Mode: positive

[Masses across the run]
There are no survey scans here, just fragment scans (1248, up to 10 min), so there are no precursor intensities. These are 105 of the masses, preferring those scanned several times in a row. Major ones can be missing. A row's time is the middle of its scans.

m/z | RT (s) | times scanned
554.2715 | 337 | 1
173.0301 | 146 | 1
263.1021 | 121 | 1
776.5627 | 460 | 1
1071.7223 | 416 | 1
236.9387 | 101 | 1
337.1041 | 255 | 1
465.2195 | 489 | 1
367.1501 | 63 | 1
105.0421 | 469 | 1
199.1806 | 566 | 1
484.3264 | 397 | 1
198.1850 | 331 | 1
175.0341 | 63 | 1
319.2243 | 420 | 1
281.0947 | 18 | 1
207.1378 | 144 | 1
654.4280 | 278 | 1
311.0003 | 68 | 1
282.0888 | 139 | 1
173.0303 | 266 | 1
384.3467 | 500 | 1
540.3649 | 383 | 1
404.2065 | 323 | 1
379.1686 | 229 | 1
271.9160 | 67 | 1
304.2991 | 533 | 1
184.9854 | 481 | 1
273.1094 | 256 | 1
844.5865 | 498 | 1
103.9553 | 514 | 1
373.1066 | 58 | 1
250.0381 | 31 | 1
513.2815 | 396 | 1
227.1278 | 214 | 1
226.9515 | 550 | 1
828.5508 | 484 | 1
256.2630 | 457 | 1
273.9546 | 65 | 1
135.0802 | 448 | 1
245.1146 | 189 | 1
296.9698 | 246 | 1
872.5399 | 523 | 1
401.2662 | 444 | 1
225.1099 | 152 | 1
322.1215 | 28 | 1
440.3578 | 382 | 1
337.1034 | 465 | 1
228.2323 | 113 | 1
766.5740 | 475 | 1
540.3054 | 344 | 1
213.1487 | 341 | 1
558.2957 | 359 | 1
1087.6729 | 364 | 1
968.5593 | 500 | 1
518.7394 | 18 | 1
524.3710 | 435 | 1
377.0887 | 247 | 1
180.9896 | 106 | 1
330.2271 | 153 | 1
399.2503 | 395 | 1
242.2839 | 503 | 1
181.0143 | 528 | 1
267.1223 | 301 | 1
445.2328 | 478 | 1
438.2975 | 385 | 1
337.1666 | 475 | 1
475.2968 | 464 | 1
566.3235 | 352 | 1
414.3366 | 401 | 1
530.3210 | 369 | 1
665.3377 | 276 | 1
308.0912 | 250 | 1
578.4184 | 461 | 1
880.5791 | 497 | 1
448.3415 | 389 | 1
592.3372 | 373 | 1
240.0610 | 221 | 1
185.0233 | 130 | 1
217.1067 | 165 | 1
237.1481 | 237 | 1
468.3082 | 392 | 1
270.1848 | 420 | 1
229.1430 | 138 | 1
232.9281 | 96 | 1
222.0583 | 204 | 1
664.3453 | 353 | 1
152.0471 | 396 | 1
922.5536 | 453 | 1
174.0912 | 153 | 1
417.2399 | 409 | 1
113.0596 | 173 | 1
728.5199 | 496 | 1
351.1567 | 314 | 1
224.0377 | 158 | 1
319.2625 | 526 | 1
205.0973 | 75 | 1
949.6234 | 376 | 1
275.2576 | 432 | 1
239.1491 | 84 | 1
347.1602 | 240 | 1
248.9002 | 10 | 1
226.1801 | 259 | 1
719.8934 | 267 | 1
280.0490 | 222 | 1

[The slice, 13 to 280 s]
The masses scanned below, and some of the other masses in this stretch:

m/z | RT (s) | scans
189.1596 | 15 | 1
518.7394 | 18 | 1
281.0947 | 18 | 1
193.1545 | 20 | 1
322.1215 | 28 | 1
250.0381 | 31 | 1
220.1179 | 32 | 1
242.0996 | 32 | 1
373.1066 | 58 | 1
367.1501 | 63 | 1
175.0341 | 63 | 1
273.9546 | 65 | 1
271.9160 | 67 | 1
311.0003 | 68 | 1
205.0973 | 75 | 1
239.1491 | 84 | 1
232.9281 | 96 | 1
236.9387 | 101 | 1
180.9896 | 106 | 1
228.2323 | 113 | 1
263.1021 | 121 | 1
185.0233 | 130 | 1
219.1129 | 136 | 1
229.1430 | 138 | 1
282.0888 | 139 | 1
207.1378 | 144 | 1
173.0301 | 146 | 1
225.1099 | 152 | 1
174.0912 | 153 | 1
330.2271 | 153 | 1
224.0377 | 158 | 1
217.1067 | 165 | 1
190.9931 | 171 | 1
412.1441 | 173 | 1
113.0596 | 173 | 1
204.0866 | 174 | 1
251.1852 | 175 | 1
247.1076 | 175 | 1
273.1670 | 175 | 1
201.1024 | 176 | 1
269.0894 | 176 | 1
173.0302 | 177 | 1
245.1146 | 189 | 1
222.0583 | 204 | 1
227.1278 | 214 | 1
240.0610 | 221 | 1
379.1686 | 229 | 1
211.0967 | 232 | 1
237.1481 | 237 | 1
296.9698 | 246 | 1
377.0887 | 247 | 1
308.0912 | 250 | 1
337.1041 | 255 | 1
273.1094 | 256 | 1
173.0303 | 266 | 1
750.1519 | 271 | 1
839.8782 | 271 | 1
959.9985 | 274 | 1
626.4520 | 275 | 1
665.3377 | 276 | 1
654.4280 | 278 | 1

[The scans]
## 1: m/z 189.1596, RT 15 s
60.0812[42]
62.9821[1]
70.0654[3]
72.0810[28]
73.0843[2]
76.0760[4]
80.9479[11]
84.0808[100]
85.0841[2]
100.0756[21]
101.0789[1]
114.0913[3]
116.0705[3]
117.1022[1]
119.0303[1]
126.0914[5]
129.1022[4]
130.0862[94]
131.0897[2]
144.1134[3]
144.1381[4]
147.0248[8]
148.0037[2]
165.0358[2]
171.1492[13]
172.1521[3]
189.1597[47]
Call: Formula C9H20N2O2, ion [M+H]+. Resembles Nepsilon,nepsilon,nepsilon-trimethyllysine (C[N+](C)(C)CCCCC(N)C(=O)[O-]) but not peak for peak; possibly an isomer. (Organic acids and derivatives / Carboxylic acids and derivatives).
Annotated peaks: 60.0812 C3H10N+ (C6H11NO2 lost); 84.0808 C5H10N+ (C4H11NO2 lost); 130.0862 C6H12NO2+ (C3H9N lost); 144.1381 C8H18NO+ (CH3NO lost); 189.1597 C9H21N2O2+ precursor

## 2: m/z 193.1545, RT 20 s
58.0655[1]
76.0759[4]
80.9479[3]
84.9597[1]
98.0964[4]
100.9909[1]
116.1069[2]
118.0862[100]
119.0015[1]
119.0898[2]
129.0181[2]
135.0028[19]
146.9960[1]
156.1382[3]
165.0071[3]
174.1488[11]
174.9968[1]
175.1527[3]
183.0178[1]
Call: The ion is C8H21N2O3+. This ion alone may not settle the call. Estimated probability 0.90.
Annotated peaks: 98.0964 C6H12N+; 118.0862 C5H12NO2+ (C3H9NO lost)

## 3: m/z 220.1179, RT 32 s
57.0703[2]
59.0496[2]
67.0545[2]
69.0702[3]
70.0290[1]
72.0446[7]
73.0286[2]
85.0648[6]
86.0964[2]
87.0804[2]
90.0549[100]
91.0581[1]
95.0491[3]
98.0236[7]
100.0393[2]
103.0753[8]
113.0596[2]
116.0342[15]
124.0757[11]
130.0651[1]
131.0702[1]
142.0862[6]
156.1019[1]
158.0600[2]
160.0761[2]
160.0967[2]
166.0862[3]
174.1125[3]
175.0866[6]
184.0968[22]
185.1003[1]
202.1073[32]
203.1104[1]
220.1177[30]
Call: Neutral formula C9H17NO5 ([M+H]+); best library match pantothenic acid, SMILES CC(C)(CO)C(O)C(=O)NCCC(=O)O. Compound class: Organic oxygen compounds > Organooxygen compounds.
Annotated peaks: 57.0703 C4H9+ (C5H9NO5 lost); 59.0496 C3H7O+ (C6H11NO4 lost); 67.0545 C5H7+ (C4H11NO5 lost); 69.0702 C5H9+ (C4H9NO5 lost); 70.0290 C3H4NO+ (C6H14O4 lost); 72.0446 C3H6NO+ (C6H12O4 lost); 73.0286 C3H5O2+ (C6H13NO3 lost); 85.0648 C5H9O+ (C4H9NO4 lost); 86.0964 C5H12N+ (C4H6O5 lost); 87.0804 C5H11O+ (C4H7NO4 lost); 90.0549 C3H8NO2+ (C6H10O3 lost); 95.0491 C6H7O+; 98.0236 C4H4NO2+; 100.0393 C4H6NO2+ (C5H12O3 lost); 103.0753 C5H11O2+ (piece *C(O)C(C)(C)CO); 113.0596 C6H9O2+ (C3H9NO3 lost); 116.0342 C4H6NO3+ (piece *C(=O)NCCC(=O)O); 124.0757 C7H10NO+; 131.0702 C6H11O3+ (piece *C(=O)C(O)C(C)(C)CO); 142.0862 C7H12NO2+ (C2H6O3 lost); 156.1019 C8H14NO2+ (CH2O2 + H2O lost); 160.0967 C7H14NO3+ (piece *CNC(=O)C(O)C(C)(C)CO); 166.0862 C9H12NO2+ (3 H2O lost); 174.1125 C8H16NO3+ (CH2O2 lost); 184.0968 C9H14NO3+ (2 H2O lost); 202.1073 C9H16NO4+ (H2O lost); 220.1177 C9H18NO5+ precursor

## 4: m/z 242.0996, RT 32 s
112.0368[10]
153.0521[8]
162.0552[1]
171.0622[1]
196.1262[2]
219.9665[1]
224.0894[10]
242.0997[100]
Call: Appears at about the same time as scan 3, and the two masses fit one molecule, C9H17NO5, as [M+H]+ there and [M+Na]+ here. [M+Na]+ of C9H17NO5, probably pantothenic acid, CC(C)(CO)C(O)C(=O)NCCC(=O)O. Estimated probability 0.85.
Annotated peaks: 112.0368 C3H7NNaO2+ (C6H10O3 lost); 153.0521 C6H10NaO3+ (C3H7NO2 lost); 171.0622 C6H12NaO4+ (C3H5NO lost); 224.0894 C9H15NNaO4+ (H2O lost); 242.0997 C9H17NNaO5+ precursor
Ranked candidates for C9H17NO5 [M+Na]+: 0.85 pantothenic acid, CC(C)(CO)C(O)C(=O)NCCC(=O)O; 0.15 something else

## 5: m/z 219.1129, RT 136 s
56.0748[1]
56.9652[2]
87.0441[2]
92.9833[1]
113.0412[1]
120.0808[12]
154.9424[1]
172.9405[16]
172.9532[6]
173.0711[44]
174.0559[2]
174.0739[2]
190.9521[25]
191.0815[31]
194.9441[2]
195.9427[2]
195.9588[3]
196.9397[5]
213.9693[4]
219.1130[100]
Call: Ion C12H15N2O2+, likely [M+H]+ of C12H14N2O2; structure open. Estimated probability 0.85.
Annotated peaks: 87.0441 C4H7O2+ (C8H8N2 lost); 120.0808 C8H10N+ (C4H5NO2 lost); 173.0711 C10H9N2O+ (C2H6O lost); 191.0815 C10H11N2O2+ (C2H4 lost); 219.1130 C12H15N2O2+ precursor

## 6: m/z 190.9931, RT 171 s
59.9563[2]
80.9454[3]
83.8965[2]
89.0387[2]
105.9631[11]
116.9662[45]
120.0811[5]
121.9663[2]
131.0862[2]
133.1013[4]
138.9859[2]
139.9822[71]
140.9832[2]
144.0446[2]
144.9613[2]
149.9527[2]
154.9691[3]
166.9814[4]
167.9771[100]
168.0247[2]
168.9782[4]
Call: Reads as inorganic or metal-containing ion. Estimated probability 0.80.

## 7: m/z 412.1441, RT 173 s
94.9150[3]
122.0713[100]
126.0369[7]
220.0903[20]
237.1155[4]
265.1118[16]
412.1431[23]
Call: Fragments with one fitting formula: 122.0713 C6H8N3+. Formula candidates: C20H22N5O3S+, score 0.36. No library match.

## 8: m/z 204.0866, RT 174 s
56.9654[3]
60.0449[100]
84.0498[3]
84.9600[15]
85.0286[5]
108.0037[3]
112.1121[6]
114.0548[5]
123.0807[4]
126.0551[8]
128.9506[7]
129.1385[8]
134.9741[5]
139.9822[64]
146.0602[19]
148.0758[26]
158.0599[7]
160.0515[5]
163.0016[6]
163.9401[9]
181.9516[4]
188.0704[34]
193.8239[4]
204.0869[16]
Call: Ion formula probably C8H14NO5+. The call may need more than this one scan. Some main peaks are unassigned, so the spectrum may be mixed.

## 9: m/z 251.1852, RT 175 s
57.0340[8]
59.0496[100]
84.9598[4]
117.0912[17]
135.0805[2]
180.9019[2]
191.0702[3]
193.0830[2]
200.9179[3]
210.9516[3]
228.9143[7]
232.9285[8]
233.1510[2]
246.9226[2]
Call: [M+H]+ of C12H26O5; best candidate, uncertain: Tetrapropylene glycol, CC(O)COC(C)COC(C)COC(C)CO. Estimated probability 0.64. Likely class: Organooxygen compounds.
Annotated peaks: 57.0340 C3H5O+; 59.0496 C3H7O+ (C9H20O4 lost); 117.0912 C6H13O2+ (C6H14O3 lost)
Ranked candidates for C12H26O5 [M+H]+: 0.64 Tetrapropylene glycol, CC(O)COC(C)COC(C)COC(C)CO; 0.05 CC(O)COC(C)COCC(C)OCC(C)O; 0.31 something else

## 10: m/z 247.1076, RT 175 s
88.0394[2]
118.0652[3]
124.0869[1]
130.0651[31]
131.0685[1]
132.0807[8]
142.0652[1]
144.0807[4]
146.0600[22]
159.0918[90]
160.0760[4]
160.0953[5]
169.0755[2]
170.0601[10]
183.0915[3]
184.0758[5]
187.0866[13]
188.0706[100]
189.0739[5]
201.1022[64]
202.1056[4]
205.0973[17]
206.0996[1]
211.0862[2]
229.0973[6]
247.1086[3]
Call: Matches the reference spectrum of N-Acetyltryptophan. Formula C13H14N2O3, ion [M+H]+, structure CC(=O)NC(Cc1c[nH]c2ccccc12)C(=O)O. No standard was run, so an isomer is possible. Belongs to Organic acids and derivatives > Carboxylic acids and derivatives.
Annotated peaks: 88.0394 C3H6NO2+ (C10H9NO lost); 118.0652 C8H8N+ (piece *c1c[nH]c2ccccc12); 130.0651 C9H8N+ indolylmethyl (quinolinium); 132.0807 C9H10N+ (piece *Cc1c[nH]c2ccccc12); 142.0652 C10H8N+ (C3H7NO3 lost); 144.0807 C10H10N+ (C3H5NO3 lost); 146.0600 C9H8NO+ (C4H7NO2 lost); 159.0918 C10H11N2+ tryptophan immonium; 160.0760 C10H10NO+ (C3H5NO2 lost); 169.0755 C11H9N2+ (C2H6O3 lost); 170.0601 C11H8NO+ (C2H7NO2 lost); 183.0915 C12H11N2+ (CH2O2 + H2O lost); 184.0758 C12H10NO+ (CH5NO2 lost); 187.0866 C11H11N2O+ (C2H4O2 lost); 188.0706 C11H10NO2+ (piece *C(Cc1c[nH]c2ccccc12)C(=O)O); 201.1022 C12H13N2O+ (CH2O2 lost); 205.0973 C11H13N2O2+ (C2H2O lost); 211.0862 C13H11N2O+ (2 H2O lost); 229.0973 C13H13N2O2+ (H2O lost); 247.1086 C13H15N2O3+ precursor

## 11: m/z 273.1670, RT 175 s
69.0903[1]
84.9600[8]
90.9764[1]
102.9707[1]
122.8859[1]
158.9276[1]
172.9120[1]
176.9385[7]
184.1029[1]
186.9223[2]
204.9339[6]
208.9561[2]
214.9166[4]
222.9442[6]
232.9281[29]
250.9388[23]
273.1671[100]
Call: Appears at about the same time as scan 9, and together they fit one molecule, C12H26O5, as [M+H]+ there and [M+Na]+ here. That would make the ion C12H26NaO5+.

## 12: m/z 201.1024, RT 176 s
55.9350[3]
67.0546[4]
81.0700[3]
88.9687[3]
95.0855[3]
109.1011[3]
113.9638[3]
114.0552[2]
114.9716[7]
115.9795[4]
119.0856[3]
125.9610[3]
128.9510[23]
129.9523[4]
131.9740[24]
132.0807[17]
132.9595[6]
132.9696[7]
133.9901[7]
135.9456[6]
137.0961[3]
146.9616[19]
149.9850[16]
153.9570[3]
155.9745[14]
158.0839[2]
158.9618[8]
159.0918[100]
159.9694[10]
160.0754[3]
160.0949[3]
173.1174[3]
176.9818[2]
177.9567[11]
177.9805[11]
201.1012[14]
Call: Ion formula probably C12H13N2O+. Possibly formed in the source.

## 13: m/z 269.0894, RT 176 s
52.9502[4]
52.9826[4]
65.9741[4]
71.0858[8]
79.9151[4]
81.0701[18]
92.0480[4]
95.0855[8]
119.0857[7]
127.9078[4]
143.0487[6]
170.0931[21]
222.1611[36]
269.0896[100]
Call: Elutes with scan 10, and the two masses fit one molecule, C13H14N2O3, as [M+H]+ there and [M+Na]+ here. That would make the ion C13H14N2NaO3+.
Annotated peaks: 71.0858 C5H11+ (C8H3N2NaO3 lost); 81.0701 C6H9+ (C7H5N2NaO3 lost); 92.0480 C4H7NNa+ (C9H7NO3 lost); 95.0855 C7H11+ (C6H3N2NaO3 lost); 119.0857 C9H11+ (C4H3N2NaO3 lost); 143.0487 C10H7O+ (C3H7N2NaO2 lost); 170.0931 C10H13NNa+ (C3HNO3 lost); 269.0896 C13H14N2NaO3+ precursor

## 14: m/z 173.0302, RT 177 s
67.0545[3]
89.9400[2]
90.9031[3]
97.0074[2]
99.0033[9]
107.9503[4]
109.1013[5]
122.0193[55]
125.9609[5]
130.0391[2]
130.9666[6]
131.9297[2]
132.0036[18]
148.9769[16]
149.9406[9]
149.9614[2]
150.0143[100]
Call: Reads as inorganic or metal-containing ion. This scan alone may not settle the call. Estimated probability 0.78.

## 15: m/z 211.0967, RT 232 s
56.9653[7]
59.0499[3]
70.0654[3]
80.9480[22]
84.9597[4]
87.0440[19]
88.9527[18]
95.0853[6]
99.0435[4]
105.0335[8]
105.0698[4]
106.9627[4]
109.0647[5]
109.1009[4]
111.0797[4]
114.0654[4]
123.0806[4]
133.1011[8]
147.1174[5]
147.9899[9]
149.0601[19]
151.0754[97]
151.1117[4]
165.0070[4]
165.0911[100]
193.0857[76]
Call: Ion C11H15O4+, likely [M+H]+ of C11H14O4; structure open. Estimated probability 0.98. Likely class: Phenylpropanoic acids.
Annotated peaks: 87.0440 C4H7O2+ (C7H8O2 lost); 95.0853 C7H11+ (C4H4O4 lost); 105.0335 C7H5O+ (C4H10O3 lost); 109.0647 C7H9O+ (C4H6O3 lost); 109.1009 C8H13+ (C3H2O4 lost); 111.0797 C7H11O+ (C4H4O3 lost); 133.1011 C10H13+ (CH2O4 lost); 149.0601 C9H9O2+ (C2H6O2 lost); 151.0754 C9H11O2+ (C2H4O2 lost); 165.0911 C10H13O2+ (CH2O2 lost); 193.0857 C11H13O3+ (H2O lost)

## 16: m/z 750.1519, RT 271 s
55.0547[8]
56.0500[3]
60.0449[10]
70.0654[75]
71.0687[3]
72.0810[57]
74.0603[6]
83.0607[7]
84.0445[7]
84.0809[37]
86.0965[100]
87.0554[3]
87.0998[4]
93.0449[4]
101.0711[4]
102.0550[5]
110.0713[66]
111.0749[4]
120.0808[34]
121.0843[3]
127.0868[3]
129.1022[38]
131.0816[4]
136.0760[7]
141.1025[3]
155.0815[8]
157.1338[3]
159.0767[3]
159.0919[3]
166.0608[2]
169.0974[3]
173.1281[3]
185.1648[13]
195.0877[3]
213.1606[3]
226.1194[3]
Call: Fragments with one fitting formula: 155.0815 C7H11N2O2+, 136.0760 C8H10NO+, 129.1022 C6H13N2O+, 120.0808 C8H10N+, 110.0713 C5H8N3+, 102.0550 C4H8NO2+, 86.0965 C5H12N+, 84.0809 C5H10N+, 84.0445 C4H6NO+, 83.0607 C4H7N2+, 74.0603 C3H8NO+, 72.0810 C4H10N+, 70.0654 C4H8N+, 60.0449 C2H6NO+, 55.0547 C4H7+. No confident formula. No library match.

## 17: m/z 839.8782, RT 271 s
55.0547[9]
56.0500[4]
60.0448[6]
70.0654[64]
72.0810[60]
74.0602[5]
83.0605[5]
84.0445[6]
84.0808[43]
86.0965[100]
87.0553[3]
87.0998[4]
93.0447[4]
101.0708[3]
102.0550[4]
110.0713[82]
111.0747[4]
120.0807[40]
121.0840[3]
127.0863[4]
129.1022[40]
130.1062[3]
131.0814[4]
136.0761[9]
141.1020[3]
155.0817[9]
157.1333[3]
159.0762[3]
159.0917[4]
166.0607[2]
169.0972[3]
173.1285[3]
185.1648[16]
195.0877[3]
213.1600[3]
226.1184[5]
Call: Fragments with one fitting formula: 155.0817 C7H11N2O2+, 136.0761 C8H10NO+, 129.1022 C6H13N2O+, 120.0807 C8H10N+, 110.0713 C5H8N3+, 86.0965 C5H12N+, 84.0808 C5H10N+, 84.0445 C4H6NO+, 72.0810 C4H10N+, 70.0654 C4H8N+, 60.0448 C2H6NO+, 55.0547 C4H7+. No confident formula. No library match.

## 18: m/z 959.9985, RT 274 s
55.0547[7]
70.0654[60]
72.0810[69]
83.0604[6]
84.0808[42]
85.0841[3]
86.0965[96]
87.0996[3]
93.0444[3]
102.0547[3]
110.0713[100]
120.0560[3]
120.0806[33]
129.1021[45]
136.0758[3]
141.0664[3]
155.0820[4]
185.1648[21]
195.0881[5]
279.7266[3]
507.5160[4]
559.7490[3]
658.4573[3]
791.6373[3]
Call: Fragments with one fitting formula: 129.1021 C6H13N2O+, 120.0806 C8H10N+, 110.0713 C5H8N3+, 86.0965 C5H12N+, 84.0808 C5H10N+, 83.0604 C4H7N2+, 72.0810 C4H10N+, 70.0654 C4H8N+, 55.0547 C4H7+. No confident formula. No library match.

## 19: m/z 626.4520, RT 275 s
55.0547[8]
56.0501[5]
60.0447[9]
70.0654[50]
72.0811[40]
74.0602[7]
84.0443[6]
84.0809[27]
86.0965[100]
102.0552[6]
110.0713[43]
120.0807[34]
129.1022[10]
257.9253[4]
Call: Fragments with one fitting formula: 129.1022 C6H13N2O+, 120.0807 C8H10N+, 110.0713 C5H8N3+, 102.0552 C4H8NO2+, 86.0965 C5H12N+, 84.0809 C5H10N+, 84.0443 C4H6NO+, 74.0602 C3H8NO+, 72.0811 C4H10N+, 70.0654 C4H8N+, 60.0447 C2H6NO+, 55.0547 C4H7+. Formula candidates: C37H60N3O5+, score 0.44. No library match.

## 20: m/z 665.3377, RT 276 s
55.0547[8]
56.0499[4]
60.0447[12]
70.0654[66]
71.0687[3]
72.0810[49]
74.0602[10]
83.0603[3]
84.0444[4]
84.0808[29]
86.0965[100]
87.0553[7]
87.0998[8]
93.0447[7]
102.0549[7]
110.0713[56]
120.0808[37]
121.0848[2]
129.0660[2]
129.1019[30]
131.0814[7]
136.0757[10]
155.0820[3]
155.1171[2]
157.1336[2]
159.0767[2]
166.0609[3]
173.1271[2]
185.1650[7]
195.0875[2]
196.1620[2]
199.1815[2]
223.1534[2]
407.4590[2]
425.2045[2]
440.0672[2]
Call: Fragments with one fitting formula: 136.0757 C8H10NO+, 131.0814 C5H11N2O2+, 129.1019 C6H13N2O+, 120.0808 C8H10N+, 110.0713 C5H8N3+, 102.0549 C4H8NO2+, 93.0447 C5H5N2+, 87.0553 C3H7N2O+, 86.0965 C5H12N+, 84.0808 C5H10N+, 74.0602 C3H8NO+, 72.0810 C4H10N+, 70.0654 C4H8N+, 60.0447 C2H6NO+, 55.0547 C4H7+. No confident formula. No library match.

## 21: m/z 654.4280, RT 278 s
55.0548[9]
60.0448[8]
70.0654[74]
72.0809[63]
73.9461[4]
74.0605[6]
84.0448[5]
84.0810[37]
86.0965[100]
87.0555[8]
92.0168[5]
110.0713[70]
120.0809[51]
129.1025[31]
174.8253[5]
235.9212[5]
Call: Fragments with one fitting formula: 129.1025 C6H13N2O+, 120.0809 C8H10N+, 110.0713 C5H8N3+, 87.0555 C3H7N2O+, 86.0965 C5H12N+, 84.0810 C5H10N+, 74.0605 C3H8NO+, 72.0809 C4H10N+, 70.0654 C4H8N+, 60.0448 C2H6NO+, 55.0548 C4H7+. No confident formula. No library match.

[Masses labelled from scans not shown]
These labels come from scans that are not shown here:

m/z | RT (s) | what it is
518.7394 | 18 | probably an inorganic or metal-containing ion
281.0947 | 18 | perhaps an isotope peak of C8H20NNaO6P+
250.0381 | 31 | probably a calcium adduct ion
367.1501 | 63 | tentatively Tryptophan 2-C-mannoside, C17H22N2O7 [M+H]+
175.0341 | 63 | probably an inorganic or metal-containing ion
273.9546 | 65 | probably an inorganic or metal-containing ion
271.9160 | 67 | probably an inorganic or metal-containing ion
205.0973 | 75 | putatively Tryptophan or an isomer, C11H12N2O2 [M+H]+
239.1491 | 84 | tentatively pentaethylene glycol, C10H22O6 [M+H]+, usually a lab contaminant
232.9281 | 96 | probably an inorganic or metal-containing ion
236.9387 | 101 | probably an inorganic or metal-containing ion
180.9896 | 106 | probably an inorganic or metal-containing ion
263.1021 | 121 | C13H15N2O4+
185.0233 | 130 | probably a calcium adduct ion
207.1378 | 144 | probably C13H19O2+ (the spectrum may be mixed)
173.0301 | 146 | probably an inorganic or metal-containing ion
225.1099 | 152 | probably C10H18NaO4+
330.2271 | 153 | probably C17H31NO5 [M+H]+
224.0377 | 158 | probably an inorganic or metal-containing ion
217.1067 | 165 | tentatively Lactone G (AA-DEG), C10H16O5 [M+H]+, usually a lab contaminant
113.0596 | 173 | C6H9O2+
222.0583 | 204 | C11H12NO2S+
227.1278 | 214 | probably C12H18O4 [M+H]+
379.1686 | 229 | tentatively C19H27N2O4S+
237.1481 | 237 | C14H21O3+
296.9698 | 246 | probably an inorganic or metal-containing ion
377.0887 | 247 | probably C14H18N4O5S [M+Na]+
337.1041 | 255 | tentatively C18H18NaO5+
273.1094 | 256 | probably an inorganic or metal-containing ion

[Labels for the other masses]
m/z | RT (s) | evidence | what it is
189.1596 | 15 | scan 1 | tentatively Nepsilon,nepsilon,nepsilon-trimethyllysine or an isomer, C9H20N2O2 [M+H]+
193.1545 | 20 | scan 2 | probably C8H21N2O3+
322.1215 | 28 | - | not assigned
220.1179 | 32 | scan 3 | putatively pantothenic acid, C9H17NO5 [M+H]+
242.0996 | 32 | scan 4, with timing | probably [M+Na]+ of the molecule that gives 220.1179 (putatively pantothenic acid)
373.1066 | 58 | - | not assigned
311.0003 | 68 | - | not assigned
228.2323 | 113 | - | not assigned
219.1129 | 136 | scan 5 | probably C12H14N2O2 [M+H]+
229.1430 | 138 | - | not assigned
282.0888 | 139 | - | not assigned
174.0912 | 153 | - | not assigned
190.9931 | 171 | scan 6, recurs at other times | probably an inorganic or metal-containing ion (perhaps background, or a peak's tail)
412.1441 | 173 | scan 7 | not assigned
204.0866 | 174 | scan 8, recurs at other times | tentatively C8H14NO5+ (the spectrum may be mixed) (perhaps background, or a peak's tail)
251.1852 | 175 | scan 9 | tentatively Tetrapropylene glycol, C12H26O5 [M+H]+, usually a lab contaminant
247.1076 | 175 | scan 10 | putatively N-Acetyltryptophan, C13H14N2O3 [M+H]+
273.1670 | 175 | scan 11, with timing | probably [M+Na]+ of the molecule that gives 251.1852 (tentatively Tetrapropylene glycol), usually a lab contaminant
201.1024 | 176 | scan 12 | tentatively C12H13N2O+
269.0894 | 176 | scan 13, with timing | probably [M+Na]+ of the molecule that gives 247.1076 (putatively N-Acetyltryptophan)
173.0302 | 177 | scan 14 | probably an inorganic or metal-containing ion
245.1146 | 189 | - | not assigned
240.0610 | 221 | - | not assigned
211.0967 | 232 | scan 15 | probably C11H14O4 [M+H]+
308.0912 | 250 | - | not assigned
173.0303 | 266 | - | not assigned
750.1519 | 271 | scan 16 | not assigned
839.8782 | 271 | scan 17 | not assigned
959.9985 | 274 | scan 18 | not assigned
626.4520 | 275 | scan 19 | not assigned
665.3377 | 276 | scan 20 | not assigned
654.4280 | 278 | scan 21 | not assigned

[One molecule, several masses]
- At 32 s, 2 masses probably come from one molecule, putatively pantothenic acid (C9H17NO5): 220.1179 [M+H]+ and 242.0996 [M+Na]+.
- At 175 s, 2 masses probably come from one molecule, tentatively Tetrapropylene glycol (C12H26O5), usually a lab contaminant: 251.1852 [M+H]+ and 273.1670 [M+Na]+.
- At 175 s, 2 masses probably come from one molecule, putatively N-Acetyltryptophan (C13H14N2O3): 247.1076 [M+H]+ and 269.0894 [M+Na]+.